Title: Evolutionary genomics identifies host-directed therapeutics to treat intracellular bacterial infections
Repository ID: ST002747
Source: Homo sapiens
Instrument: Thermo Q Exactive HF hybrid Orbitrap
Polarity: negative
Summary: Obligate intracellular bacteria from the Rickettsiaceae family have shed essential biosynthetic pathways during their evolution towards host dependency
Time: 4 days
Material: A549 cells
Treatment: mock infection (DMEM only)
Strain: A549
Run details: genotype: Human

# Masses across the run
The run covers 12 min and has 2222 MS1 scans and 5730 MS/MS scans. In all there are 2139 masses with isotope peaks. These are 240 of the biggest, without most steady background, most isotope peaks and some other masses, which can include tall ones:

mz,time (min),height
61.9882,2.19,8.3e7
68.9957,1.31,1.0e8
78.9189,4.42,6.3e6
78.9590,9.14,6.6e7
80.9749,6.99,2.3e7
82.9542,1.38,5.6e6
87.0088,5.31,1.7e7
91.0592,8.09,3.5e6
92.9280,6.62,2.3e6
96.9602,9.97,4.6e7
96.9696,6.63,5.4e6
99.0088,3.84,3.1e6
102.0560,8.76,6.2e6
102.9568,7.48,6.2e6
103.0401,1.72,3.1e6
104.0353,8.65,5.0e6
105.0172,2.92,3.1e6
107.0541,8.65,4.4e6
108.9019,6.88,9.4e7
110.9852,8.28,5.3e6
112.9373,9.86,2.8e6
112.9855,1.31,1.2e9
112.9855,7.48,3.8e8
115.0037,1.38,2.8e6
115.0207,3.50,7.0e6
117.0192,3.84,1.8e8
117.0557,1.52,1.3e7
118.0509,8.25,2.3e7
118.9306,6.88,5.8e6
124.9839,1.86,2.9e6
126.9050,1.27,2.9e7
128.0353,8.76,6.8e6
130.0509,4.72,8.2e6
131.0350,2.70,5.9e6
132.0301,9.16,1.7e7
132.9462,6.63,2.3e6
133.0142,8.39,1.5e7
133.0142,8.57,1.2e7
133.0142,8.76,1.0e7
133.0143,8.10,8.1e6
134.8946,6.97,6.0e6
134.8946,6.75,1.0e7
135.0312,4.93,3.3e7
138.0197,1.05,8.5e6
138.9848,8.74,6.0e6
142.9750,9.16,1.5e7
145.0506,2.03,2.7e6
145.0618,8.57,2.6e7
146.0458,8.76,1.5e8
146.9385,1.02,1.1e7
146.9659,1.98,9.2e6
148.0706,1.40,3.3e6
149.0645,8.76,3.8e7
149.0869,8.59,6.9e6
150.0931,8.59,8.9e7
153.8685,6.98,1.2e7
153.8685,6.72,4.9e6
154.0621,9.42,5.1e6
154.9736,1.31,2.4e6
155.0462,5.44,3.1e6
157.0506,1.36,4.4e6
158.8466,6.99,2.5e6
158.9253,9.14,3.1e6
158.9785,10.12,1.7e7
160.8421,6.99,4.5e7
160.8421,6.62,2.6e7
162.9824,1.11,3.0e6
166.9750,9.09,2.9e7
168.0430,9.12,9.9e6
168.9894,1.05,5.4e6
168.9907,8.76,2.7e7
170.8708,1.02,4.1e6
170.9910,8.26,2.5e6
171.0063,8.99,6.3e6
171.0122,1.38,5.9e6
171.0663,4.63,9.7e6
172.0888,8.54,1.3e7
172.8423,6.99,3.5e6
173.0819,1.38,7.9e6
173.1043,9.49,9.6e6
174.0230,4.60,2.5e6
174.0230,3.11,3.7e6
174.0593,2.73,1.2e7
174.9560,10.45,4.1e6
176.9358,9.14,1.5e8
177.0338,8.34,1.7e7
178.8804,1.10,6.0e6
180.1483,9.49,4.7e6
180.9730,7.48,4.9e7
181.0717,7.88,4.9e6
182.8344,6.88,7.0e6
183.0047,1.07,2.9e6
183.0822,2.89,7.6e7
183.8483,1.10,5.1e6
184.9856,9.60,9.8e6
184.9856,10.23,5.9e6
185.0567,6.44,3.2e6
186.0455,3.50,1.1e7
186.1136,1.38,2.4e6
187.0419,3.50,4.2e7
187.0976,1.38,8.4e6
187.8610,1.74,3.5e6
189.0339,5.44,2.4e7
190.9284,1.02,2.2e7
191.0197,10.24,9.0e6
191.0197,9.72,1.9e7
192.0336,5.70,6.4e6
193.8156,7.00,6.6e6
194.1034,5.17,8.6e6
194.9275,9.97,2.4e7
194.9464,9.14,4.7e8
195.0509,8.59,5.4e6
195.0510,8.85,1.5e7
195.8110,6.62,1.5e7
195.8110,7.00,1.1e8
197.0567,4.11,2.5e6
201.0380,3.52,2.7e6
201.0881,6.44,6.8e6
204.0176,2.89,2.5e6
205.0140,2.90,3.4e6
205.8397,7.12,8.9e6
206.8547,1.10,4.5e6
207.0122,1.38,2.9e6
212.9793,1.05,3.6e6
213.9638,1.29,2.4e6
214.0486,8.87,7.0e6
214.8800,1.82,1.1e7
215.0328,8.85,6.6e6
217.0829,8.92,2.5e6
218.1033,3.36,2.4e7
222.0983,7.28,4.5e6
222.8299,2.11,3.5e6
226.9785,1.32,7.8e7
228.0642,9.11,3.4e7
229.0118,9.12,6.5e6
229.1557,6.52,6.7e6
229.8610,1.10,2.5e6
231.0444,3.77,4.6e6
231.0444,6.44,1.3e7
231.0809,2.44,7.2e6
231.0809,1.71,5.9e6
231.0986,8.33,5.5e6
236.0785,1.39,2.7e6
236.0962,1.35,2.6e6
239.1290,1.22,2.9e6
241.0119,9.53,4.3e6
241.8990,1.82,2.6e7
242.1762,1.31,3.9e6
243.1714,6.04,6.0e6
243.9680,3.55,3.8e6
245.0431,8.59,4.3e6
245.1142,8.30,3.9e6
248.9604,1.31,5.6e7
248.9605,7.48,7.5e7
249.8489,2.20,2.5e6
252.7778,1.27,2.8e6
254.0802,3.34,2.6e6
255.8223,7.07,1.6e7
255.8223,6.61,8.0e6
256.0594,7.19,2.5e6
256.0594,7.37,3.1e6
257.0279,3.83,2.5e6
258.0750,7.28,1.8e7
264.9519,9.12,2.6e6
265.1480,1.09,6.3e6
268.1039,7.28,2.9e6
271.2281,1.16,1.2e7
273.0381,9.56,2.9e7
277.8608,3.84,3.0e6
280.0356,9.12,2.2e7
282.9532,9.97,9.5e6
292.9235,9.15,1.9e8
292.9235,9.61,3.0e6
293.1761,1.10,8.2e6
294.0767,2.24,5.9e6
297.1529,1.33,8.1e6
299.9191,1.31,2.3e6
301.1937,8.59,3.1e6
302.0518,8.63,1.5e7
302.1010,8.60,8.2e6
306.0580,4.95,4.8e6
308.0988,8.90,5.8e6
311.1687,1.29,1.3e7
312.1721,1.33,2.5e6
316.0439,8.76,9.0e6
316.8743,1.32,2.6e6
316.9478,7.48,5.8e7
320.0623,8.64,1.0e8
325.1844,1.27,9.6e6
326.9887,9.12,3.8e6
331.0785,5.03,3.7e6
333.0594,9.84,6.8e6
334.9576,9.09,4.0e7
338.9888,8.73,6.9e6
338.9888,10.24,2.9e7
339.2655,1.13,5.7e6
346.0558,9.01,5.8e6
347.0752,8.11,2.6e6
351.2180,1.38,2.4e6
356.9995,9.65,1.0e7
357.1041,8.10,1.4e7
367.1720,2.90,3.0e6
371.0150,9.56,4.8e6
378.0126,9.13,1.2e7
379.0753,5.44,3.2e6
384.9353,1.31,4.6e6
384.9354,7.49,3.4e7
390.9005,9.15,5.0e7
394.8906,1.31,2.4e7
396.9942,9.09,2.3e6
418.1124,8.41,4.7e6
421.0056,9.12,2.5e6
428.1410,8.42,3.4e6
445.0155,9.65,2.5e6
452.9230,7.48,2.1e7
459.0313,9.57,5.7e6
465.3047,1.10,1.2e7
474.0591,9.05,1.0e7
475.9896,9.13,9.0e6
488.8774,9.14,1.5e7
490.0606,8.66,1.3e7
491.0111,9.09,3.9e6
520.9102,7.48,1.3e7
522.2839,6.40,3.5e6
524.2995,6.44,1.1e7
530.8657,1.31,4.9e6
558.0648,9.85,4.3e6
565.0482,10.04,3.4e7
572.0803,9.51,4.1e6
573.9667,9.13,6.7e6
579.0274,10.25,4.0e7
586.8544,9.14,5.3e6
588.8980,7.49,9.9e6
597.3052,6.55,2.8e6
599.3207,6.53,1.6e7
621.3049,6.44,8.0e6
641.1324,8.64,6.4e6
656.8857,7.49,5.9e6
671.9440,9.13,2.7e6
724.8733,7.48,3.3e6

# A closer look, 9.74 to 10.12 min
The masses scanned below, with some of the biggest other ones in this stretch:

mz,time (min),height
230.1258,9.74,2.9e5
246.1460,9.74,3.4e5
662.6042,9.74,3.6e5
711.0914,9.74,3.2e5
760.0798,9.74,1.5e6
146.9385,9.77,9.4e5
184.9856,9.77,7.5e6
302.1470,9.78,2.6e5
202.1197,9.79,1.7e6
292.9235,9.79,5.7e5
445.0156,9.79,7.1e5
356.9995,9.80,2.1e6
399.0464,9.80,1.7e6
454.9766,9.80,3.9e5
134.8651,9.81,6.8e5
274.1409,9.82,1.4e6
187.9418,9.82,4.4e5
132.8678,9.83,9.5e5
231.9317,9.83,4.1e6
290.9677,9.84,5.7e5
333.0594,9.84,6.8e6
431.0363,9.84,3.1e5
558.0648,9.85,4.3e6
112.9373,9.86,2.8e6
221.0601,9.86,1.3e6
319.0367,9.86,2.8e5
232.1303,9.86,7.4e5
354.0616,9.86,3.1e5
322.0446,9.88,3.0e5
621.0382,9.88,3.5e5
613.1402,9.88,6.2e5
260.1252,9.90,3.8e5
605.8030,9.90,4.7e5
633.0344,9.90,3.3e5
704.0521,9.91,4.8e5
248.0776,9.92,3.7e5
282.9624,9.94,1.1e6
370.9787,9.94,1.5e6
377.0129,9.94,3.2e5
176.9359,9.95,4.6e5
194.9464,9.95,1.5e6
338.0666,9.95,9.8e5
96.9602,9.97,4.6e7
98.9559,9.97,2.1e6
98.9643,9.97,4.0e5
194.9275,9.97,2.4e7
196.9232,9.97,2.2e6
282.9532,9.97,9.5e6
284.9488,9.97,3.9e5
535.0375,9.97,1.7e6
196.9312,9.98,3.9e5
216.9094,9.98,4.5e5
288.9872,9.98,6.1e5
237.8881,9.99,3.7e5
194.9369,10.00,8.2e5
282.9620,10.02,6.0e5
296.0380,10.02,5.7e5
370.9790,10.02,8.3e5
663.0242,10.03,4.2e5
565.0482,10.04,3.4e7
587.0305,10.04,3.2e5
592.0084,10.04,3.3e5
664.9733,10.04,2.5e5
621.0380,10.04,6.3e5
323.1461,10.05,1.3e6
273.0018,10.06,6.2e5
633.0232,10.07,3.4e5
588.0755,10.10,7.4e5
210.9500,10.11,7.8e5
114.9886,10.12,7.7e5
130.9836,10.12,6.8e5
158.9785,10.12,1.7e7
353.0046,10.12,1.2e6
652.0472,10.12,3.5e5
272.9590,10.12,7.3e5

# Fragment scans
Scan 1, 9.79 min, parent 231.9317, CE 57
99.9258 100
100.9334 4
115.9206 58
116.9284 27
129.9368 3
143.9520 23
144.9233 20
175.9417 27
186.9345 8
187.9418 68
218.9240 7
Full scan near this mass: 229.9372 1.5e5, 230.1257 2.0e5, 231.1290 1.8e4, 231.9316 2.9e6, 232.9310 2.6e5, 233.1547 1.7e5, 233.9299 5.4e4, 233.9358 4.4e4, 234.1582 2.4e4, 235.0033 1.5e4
Reads as inorganic or metal-containing ion.

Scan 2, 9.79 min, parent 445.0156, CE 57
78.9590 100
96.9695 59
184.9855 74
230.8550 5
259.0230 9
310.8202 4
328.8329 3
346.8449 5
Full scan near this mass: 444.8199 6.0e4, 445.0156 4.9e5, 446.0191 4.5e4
Reads as inorganic or metal-containing ion.

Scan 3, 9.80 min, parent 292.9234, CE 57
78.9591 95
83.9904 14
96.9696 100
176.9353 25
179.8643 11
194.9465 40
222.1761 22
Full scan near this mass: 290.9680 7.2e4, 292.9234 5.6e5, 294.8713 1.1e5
Reads as inorganic or metal-containing ion.

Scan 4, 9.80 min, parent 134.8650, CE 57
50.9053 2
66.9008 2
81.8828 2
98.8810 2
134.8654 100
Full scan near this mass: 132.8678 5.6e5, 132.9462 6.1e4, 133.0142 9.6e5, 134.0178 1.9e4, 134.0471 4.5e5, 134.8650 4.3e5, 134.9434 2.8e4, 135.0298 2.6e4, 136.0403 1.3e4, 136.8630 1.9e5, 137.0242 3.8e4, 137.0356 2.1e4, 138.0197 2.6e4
Reads as inorganic or metal-containing ion.

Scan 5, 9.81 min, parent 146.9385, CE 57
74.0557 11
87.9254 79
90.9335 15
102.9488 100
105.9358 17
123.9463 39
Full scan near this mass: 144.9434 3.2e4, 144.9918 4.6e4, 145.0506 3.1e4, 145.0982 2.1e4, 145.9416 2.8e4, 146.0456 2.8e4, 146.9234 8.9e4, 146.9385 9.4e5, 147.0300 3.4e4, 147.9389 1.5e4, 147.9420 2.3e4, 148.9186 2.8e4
Reads as inorganic or metal-containing ion.

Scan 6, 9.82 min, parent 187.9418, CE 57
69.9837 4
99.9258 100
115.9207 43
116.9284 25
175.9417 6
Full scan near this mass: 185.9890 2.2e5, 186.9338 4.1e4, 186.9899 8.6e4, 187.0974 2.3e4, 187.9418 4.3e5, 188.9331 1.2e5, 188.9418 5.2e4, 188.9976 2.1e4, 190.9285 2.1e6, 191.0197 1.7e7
Reads as inorganic or metal-containing ion.

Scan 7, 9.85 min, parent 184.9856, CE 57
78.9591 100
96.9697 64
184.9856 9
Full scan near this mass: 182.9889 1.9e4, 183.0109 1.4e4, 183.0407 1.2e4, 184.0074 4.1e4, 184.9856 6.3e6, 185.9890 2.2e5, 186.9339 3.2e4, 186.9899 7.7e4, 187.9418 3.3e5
Tentatively 3-phosphoglyceric acid, O=C(O)C(O)COP(=O)(O)O (C3H7O7P, [M-H]-).
Peak formulas, by exact mass:
184.9856 C3H6O7P- precursor
96.9697 H2O4P- (loss of C3H4O3)
78.9591 O3P-
Chance of each structure for C3H7O7P [M-H]-:
3-phosphoglyceric acid, O=C(O)C(O)COP(=O)(O)O 59%
2-phosphoglyceric acid, O=C(O)C(CO)OP(=O)(O)O 22%
phosphono 2,3-dihydroxypropanoate, O=C(OP(=O)(O)O)C(O)CO 3%
none of these 16%

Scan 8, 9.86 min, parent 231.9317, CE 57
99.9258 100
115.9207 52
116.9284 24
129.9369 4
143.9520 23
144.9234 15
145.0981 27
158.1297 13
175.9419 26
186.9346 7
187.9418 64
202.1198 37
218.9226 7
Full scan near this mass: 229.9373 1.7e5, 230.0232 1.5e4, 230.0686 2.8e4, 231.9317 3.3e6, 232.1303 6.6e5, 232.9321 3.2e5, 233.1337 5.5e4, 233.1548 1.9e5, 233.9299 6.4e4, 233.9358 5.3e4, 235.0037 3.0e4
Reads as inorganic or metal-containing ion.

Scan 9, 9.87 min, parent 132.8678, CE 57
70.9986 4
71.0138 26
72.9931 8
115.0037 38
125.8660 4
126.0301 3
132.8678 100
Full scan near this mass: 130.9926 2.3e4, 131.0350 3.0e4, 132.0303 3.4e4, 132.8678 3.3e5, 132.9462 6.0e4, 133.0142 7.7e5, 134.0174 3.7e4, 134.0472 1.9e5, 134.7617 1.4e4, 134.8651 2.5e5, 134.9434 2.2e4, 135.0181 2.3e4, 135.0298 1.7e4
Not annotated. The spectrum may be mixed.

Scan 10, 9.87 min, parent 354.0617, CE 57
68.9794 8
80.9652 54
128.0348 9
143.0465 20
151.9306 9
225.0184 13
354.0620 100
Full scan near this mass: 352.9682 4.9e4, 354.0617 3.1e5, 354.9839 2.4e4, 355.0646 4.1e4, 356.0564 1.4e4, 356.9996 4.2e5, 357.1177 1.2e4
[M-H]- of C10H17N3O9S; a weak lead is Glutathionesulfonic acid, NC(CCC(=O)NC(CS(=O)(=O)O)C(=O)NCC(=O)O)C(=O)O or something close to it. Likely class: Carboxylic acids and derivatives.
Peak formulas, by exact mass:
354.0620 C10H16N3O9S- precursor
225.0184 C5H9N2O6S-
143.0465 C5H7N2O3-
128.0348 C5H6NO3-
80.9652 HO3S-

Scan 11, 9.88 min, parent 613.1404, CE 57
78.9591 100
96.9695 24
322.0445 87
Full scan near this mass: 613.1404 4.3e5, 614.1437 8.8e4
Likely CMP-N-acetyl-beta-neuraminate, CC(=O)NC1C(O)CC(OP(=O)(O)OCC2OC(n3ccc(N)nc3=O)C(O)C2O)(C(=O)O)OC1C(O)C(O)CO (C20H31N4O16P, [M-H]-). Likely class: Pyrimidine nucleotides.
Peak formulas, by exact mass:
322.0445 C9H13N3O8P- from *OP(=O)(O)OCC1OC(n2ccc(N)nc2=O)C(O)C1O
96.9695 H2O4P- dihydrogen phosphate
78.9591 O3P- metaphosphate
Chance of each structure for C20H31N4O16P [M-H]-:
CMP-N-acetyl-beta-neuraminate, CC(=O)NC1C(O)CC(OP(=O)(O)OCC2OC(n3ccc(N)nc3=O)C(O)C2O)(C(=O)O)OC1C(O)C(O)CO 76%
none of these 24%

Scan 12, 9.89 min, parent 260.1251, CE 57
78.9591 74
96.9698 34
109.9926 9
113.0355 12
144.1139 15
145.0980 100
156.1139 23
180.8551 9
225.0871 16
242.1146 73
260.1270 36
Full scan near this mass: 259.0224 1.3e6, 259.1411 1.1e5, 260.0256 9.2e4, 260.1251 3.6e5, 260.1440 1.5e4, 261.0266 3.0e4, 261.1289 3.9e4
[M-H]- of C10H19N3O5; probably Alpha-Aspartyl-lysine, NCCCCC(NC(=O)C(N)CC(=O)O)C(=O)O or a near isomer. Likely class: Carboxylic acids and derivatives.
Peak formulas, by exact mass:
260.1270 C10H18N3O5- precursor
242.1146 C10H16N3O4- (loss of H2O)
225.0871 C10H13N2O4- (loss of H2O + NH3)
156.1139 C7H14N3O-
145.0980 C6H13N2O2-
144.1139 C6H14N3O-
113.0355 C4H5N2O2-

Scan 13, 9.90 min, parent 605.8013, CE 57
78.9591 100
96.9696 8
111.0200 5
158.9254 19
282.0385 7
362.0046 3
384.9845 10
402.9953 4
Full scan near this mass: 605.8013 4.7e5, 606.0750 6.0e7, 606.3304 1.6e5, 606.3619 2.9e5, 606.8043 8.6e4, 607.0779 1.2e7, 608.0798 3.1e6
Reads as inorganic or metal-containing ion. The spectrum may be mixed.

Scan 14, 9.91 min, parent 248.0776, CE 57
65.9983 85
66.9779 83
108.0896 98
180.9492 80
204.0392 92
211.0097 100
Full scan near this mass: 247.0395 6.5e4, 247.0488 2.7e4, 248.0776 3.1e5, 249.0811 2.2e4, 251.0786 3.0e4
Best ion formula, uncertain: C9H14NO7-. Some main peaks are unassigned, so the spectrum may be mixed.

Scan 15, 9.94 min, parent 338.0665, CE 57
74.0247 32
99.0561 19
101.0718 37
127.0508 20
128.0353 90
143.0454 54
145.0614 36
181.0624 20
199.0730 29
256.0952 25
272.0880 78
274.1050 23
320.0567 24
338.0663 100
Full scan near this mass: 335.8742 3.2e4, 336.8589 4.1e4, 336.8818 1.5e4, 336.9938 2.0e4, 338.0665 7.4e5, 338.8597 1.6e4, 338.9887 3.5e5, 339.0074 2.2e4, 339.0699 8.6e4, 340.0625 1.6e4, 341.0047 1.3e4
[M-H]- of C10H17N3O8S; probably NC(CCC(=O)NC(CS(=O)O)C(=O)NCC(=O)O)C(=O)O or a near isomer. Likely class: Carboxylic acids and derivatives.
Peak formulas, by exact mass:
338.0663 C10H16N3O8S- precursor
320.0567 C10H14N3O7S- (loss of H2O)
274.1050 C10H16N3O6- (loss of O2S)
272.0880 C10H14N3O6- (loss of H2O2S)
199.0730 C8H11N2O4-
181.0624 C8H9N2O3-
145.0614 C5H9N2O3-
143.0454 C5H7N2O3-
128.0353 C5H6NO3-
127.0508 C5H7N2O2-
101.0718 C4H9N2O-
99.0561 C4H7N2O-
74.0247 C2H4NO2-

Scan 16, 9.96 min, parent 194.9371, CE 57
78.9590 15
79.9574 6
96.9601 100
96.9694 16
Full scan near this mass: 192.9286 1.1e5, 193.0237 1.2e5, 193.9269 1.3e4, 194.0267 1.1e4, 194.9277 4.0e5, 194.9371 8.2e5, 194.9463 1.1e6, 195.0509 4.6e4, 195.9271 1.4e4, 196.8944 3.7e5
Reads as inorganic or metal-containing ion. The spectrum may be mixed.

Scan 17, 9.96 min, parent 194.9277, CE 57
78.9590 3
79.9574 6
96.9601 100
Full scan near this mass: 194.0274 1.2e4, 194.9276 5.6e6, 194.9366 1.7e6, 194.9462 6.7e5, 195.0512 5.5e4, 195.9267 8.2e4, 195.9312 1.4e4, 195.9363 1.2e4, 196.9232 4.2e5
Reads as inorganic or metal-containing ion. A better scan would help confirm this.

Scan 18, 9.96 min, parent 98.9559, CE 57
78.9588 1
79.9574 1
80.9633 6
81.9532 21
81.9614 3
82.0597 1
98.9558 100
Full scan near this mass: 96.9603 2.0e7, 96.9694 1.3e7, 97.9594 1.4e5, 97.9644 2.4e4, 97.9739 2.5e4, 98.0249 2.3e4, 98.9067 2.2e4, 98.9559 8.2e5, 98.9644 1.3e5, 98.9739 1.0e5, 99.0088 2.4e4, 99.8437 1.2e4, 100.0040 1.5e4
Reads as inorganic or metal-containing ion.

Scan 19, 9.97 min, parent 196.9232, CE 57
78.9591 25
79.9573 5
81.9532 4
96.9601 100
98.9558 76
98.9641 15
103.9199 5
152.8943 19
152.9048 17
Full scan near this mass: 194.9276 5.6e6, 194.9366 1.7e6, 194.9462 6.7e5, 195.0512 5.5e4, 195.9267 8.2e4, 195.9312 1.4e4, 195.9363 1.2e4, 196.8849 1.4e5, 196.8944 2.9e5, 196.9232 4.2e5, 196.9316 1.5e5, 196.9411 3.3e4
Reads as inorganic or metal-containing ion. The spectrum may be mixed.

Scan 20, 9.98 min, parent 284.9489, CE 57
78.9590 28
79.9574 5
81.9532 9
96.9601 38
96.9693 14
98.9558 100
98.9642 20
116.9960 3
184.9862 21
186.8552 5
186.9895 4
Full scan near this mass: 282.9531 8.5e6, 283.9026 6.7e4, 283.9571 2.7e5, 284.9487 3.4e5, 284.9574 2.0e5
Reads as inorganic or metal-containing ion.

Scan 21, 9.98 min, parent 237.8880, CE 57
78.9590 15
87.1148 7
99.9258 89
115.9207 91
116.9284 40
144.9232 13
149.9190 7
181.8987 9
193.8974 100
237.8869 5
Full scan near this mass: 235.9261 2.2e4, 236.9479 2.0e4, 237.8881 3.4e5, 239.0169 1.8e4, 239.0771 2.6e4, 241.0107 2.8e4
Reads as inorganic or metal-containing ion.

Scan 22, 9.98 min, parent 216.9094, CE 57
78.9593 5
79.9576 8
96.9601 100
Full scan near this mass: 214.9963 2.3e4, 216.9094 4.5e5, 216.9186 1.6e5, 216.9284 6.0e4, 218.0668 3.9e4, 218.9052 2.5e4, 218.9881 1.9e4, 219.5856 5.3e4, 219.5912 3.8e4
Reads as inorganic or metal-containing ion. A better scan would help confirm this.

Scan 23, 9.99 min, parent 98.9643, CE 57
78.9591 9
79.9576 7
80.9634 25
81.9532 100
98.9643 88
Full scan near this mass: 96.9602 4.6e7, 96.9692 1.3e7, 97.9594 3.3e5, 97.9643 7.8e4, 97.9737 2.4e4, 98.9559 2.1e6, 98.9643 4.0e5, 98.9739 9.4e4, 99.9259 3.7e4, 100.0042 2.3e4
Reads as inorganic or metal-containing ion. The spectrum may be mixed.

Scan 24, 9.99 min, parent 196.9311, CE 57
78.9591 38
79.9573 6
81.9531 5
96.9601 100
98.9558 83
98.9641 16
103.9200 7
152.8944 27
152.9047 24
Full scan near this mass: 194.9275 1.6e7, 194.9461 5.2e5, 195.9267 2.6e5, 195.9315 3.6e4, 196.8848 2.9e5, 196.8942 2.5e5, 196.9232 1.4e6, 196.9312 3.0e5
Reads as inorganic or metal-containing ion. The spectrum may be mixed.

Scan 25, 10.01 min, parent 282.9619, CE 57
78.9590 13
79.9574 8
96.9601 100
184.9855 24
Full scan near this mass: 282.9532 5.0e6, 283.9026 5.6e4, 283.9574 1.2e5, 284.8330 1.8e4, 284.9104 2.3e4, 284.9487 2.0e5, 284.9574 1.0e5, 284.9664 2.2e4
Reads as inorganic or metal-containing ion. The spectrum may be mixed.

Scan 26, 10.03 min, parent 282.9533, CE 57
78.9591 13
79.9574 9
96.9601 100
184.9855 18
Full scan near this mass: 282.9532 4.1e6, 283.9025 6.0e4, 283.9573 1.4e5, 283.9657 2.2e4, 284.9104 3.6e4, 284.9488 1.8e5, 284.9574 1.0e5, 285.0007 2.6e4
Reads as inorganic or metal-containing ion.

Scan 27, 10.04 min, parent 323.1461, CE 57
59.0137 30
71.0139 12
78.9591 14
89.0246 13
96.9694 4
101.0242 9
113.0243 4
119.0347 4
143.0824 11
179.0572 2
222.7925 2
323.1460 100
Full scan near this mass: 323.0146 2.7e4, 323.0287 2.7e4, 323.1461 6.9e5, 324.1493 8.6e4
[M-H]- of C12H24N2O8; a weak lead is 5-(beta-galactosyloxy)-lysine, NCC(CCC(N)C(=O)O)OC1OC(CO)C(O)C(O)C1O or something close to it.
Peak formulas, by exact mass:
323.1460 C12H23N2O8- precursor
143.0824 C6H11N2O2-
119.0347 C4H7O4-
113.0243 C5H5O3-
101.0242 C4H5O3-
89.0246 C3H5O3-
71.0139 C3H3O2-
59.0137 C2H3O2-

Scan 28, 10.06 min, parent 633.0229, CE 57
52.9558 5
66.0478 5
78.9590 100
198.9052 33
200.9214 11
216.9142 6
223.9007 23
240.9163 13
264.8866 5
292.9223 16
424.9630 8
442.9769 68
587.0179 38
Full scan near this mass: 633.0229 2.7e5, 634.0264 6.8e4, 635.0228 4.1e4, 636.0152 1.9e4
Reads as inorganic or metal-containing ion.

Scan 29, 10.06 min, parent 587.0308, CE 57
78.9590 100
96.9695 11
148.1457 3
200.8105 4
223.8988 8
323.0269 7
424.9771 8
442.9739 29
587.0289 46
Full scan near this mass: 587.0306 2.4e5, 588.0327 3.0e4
[M+Na-2H]- of C15H24N2O17P2; probably Uridine diphosphate glucose, O=c1nc(O)ccn1C1OC(COP(=O)(O)OP(=O)(O)OC2OC(CO)C(O)C(O)C2O)C(O)C1O or a near isomer. Likely class: Pyrimidine nucleotides. Another ion of the same compound would help confirm this.
Peak formulas, by exact mass:
587.0289 C15H22N2NaO17P2- precursor
424.9771 C9H12N2NaO12P2-
96.9695 H2O4P-
78.9590 O3P-

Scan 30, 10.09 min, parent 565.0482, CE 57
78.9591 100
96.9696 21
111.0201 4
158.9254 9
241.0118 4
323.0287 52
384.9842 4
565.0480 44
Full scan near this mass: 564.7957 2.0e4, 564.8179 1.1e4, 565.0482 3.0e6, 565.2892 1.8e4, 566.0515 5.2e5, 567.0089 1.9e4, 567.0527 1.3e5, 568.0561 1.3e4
Elutes with scan 29, and the two masses fit one molecule, C15H24N2O17P2, as [M+Na-2H]- there and [M-H]- here. [M-H]-, C15H24N2O17P2, O1C(COP(=O)(O)OP(=O)(O)OC2OC(CO)C(O)C(O)C2O)C(O)C(O)C1n1ccc(=O)[nH]c1=O, Uridine diphosphate glucose [level 2] A positional isomer or stereoisomer could give the same spectrum. Class: Pyrimidine nucleotides.
Peak formulas, by exact mass:
565.0480 C15H23N2O17P2- precursor
384.9842 C9H11N2O11P2-
323.0287 C9H12N2O9P-
241.0118 C6H10O8P-
111.0201 C4H3N2O2-
96.9696 H2O4P-
78.9591 O3P-

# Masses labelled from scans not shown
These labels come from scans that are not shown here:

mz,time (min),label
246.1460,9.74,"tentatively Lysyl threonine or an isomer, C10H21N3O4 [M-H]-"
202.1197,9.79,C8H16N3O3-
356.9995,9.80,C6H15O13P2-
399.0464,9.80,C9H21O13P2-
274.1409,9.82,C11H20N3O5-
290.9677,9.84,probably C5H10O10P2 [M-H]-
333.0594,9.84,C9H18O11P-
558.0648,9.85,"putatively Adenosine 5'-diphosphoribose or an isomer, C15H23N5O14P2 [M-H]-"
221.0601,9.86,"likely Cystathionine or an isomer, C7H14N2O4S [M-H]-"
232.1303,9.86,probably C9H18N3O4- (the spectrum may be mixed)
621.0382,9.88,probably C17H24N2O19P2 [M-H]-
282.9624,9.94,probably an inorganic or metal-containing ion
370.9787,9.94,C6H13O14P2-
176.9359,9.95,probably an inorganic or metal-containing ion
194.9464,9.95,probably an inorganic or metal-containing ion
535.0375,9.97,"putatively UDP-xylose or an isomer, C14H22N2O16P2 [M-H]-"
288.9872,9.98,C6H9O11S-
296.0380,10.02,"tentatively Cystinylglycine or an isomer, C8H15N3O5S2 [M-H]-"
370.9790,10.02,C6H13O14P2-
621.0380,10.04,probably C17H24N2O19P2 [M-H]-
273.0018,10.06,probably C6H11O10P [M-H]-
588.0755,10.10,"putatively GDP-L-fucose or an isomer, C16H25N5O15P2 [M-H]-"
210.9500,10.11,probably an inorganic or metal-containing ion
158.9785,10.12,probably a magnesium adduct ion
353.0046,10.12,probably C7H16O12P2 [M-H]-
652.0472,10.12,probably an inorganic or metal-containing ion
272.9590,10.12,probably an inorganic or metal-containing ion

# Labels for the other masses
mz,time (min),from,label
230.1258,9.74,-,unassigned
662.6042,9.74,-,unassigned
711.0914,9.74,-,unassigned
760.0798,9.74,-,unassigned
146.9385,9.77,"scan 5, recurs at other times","probably an inorganic or metal-containing ion (perhaps background, or a peak's tail)"
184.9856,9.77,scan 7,"tentatively 3-phosphoglyceric acid, C3H7O7P [M-H]-"
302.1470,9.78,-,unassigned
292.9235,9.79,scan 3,probably an inorganic or metal-containing ion
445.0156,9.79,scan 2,probably an inorganic or metal-containing ion
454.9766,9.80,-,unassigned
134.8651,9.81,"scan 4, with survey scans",probably an isotope peak of 132.8678
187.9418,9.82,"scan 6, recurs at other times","probably an inorganic or metal-containing ion (perhaps background, or a peak's tail)"
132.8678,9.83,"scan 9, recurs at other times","unassigned (perhaps background, or a peak's tail)"
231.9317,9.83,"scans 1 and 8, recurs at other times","probably an inorganic or metal-containing ion (perhaps background, or a peak's tail)"
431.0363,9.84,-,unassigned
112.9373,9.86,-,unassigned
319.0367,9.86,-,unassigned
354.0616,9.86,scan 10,"tentatively Glutathionesulfonic acid or an isomer, C10H17N3O9S [M-H]-"
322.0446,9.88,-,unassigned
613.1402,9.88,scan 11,"likely CMP-N-acetyl-beta-neuraminate, C20H31N4O16P [M-H]-"
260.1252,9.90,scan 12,"likely Alpha-Aspartyl-lysine or an isomer, C10H19N3O5 [M-H]-"
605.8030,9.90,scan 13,probably an inorganic or metal-containing ion
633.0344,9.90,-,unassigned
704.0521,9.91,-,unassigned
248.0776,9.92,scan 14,tentatively C9H14NO7- (the spectrum may be mixed)
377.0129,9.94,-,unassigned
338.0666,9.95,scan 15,"likely NC(CCC(=O)NC(CS(=O)O)C(=O)NCC(=O)O)C(=O)O or an isomer, C10H17N3O8S [M-H]-"
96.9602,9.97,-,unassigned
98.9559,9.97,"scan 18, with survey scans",probably an isotope peak of 96.9602
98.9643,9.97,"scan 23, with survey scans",probably an isotope peak of 96.9602
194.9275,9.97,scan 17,probably an inorganic or metal-containing ion
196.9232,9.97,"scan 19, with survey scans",probably an isotope peak of 194.9275
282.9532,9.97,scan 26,probably an inorganic or metal-containing ion
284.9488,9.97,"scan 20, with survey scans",probably an isotope peak of 282.9532
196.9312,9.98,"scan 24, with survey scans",probably an isotope peak of 194.9275
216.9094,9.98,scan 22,probably an inorganic or metal-containing ion
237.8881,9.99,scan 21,probably an inorganic or metal-containing ion
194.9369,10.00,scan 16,probably an inorganic or metal-containing ion
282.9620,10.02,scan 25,probably an inorganic or metal-containing ion
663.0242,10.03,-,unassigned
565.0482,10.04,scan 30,"putatively Uridine diphosphate glucose or an isomer, C15H24N2O17P2 [M-H]-"
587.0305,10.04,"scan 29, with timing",probably [M+Na-2H]- of the molecule that gives 565.0482 (putatively Uridine diphosphate glucose or an isomer)
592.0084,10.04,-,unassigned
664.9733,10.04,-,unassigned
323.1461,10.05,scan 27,"tentatively 5-(beta-galactosyloxy)-lysine or an isomer, C12H24N2O8 [M-H]-"
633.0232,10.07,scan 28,probably an inorganic or metal-containing ion
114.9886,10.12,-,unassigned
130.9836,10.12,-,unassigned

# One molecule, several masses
- At 10.04 min, 2 masses probably come from one molecule, putatively Uridine diphosphate glucose or an isomer (C15H24N2O17P2): 565.0482 [M-H]- and 587.0305 [M+Na-2H]-.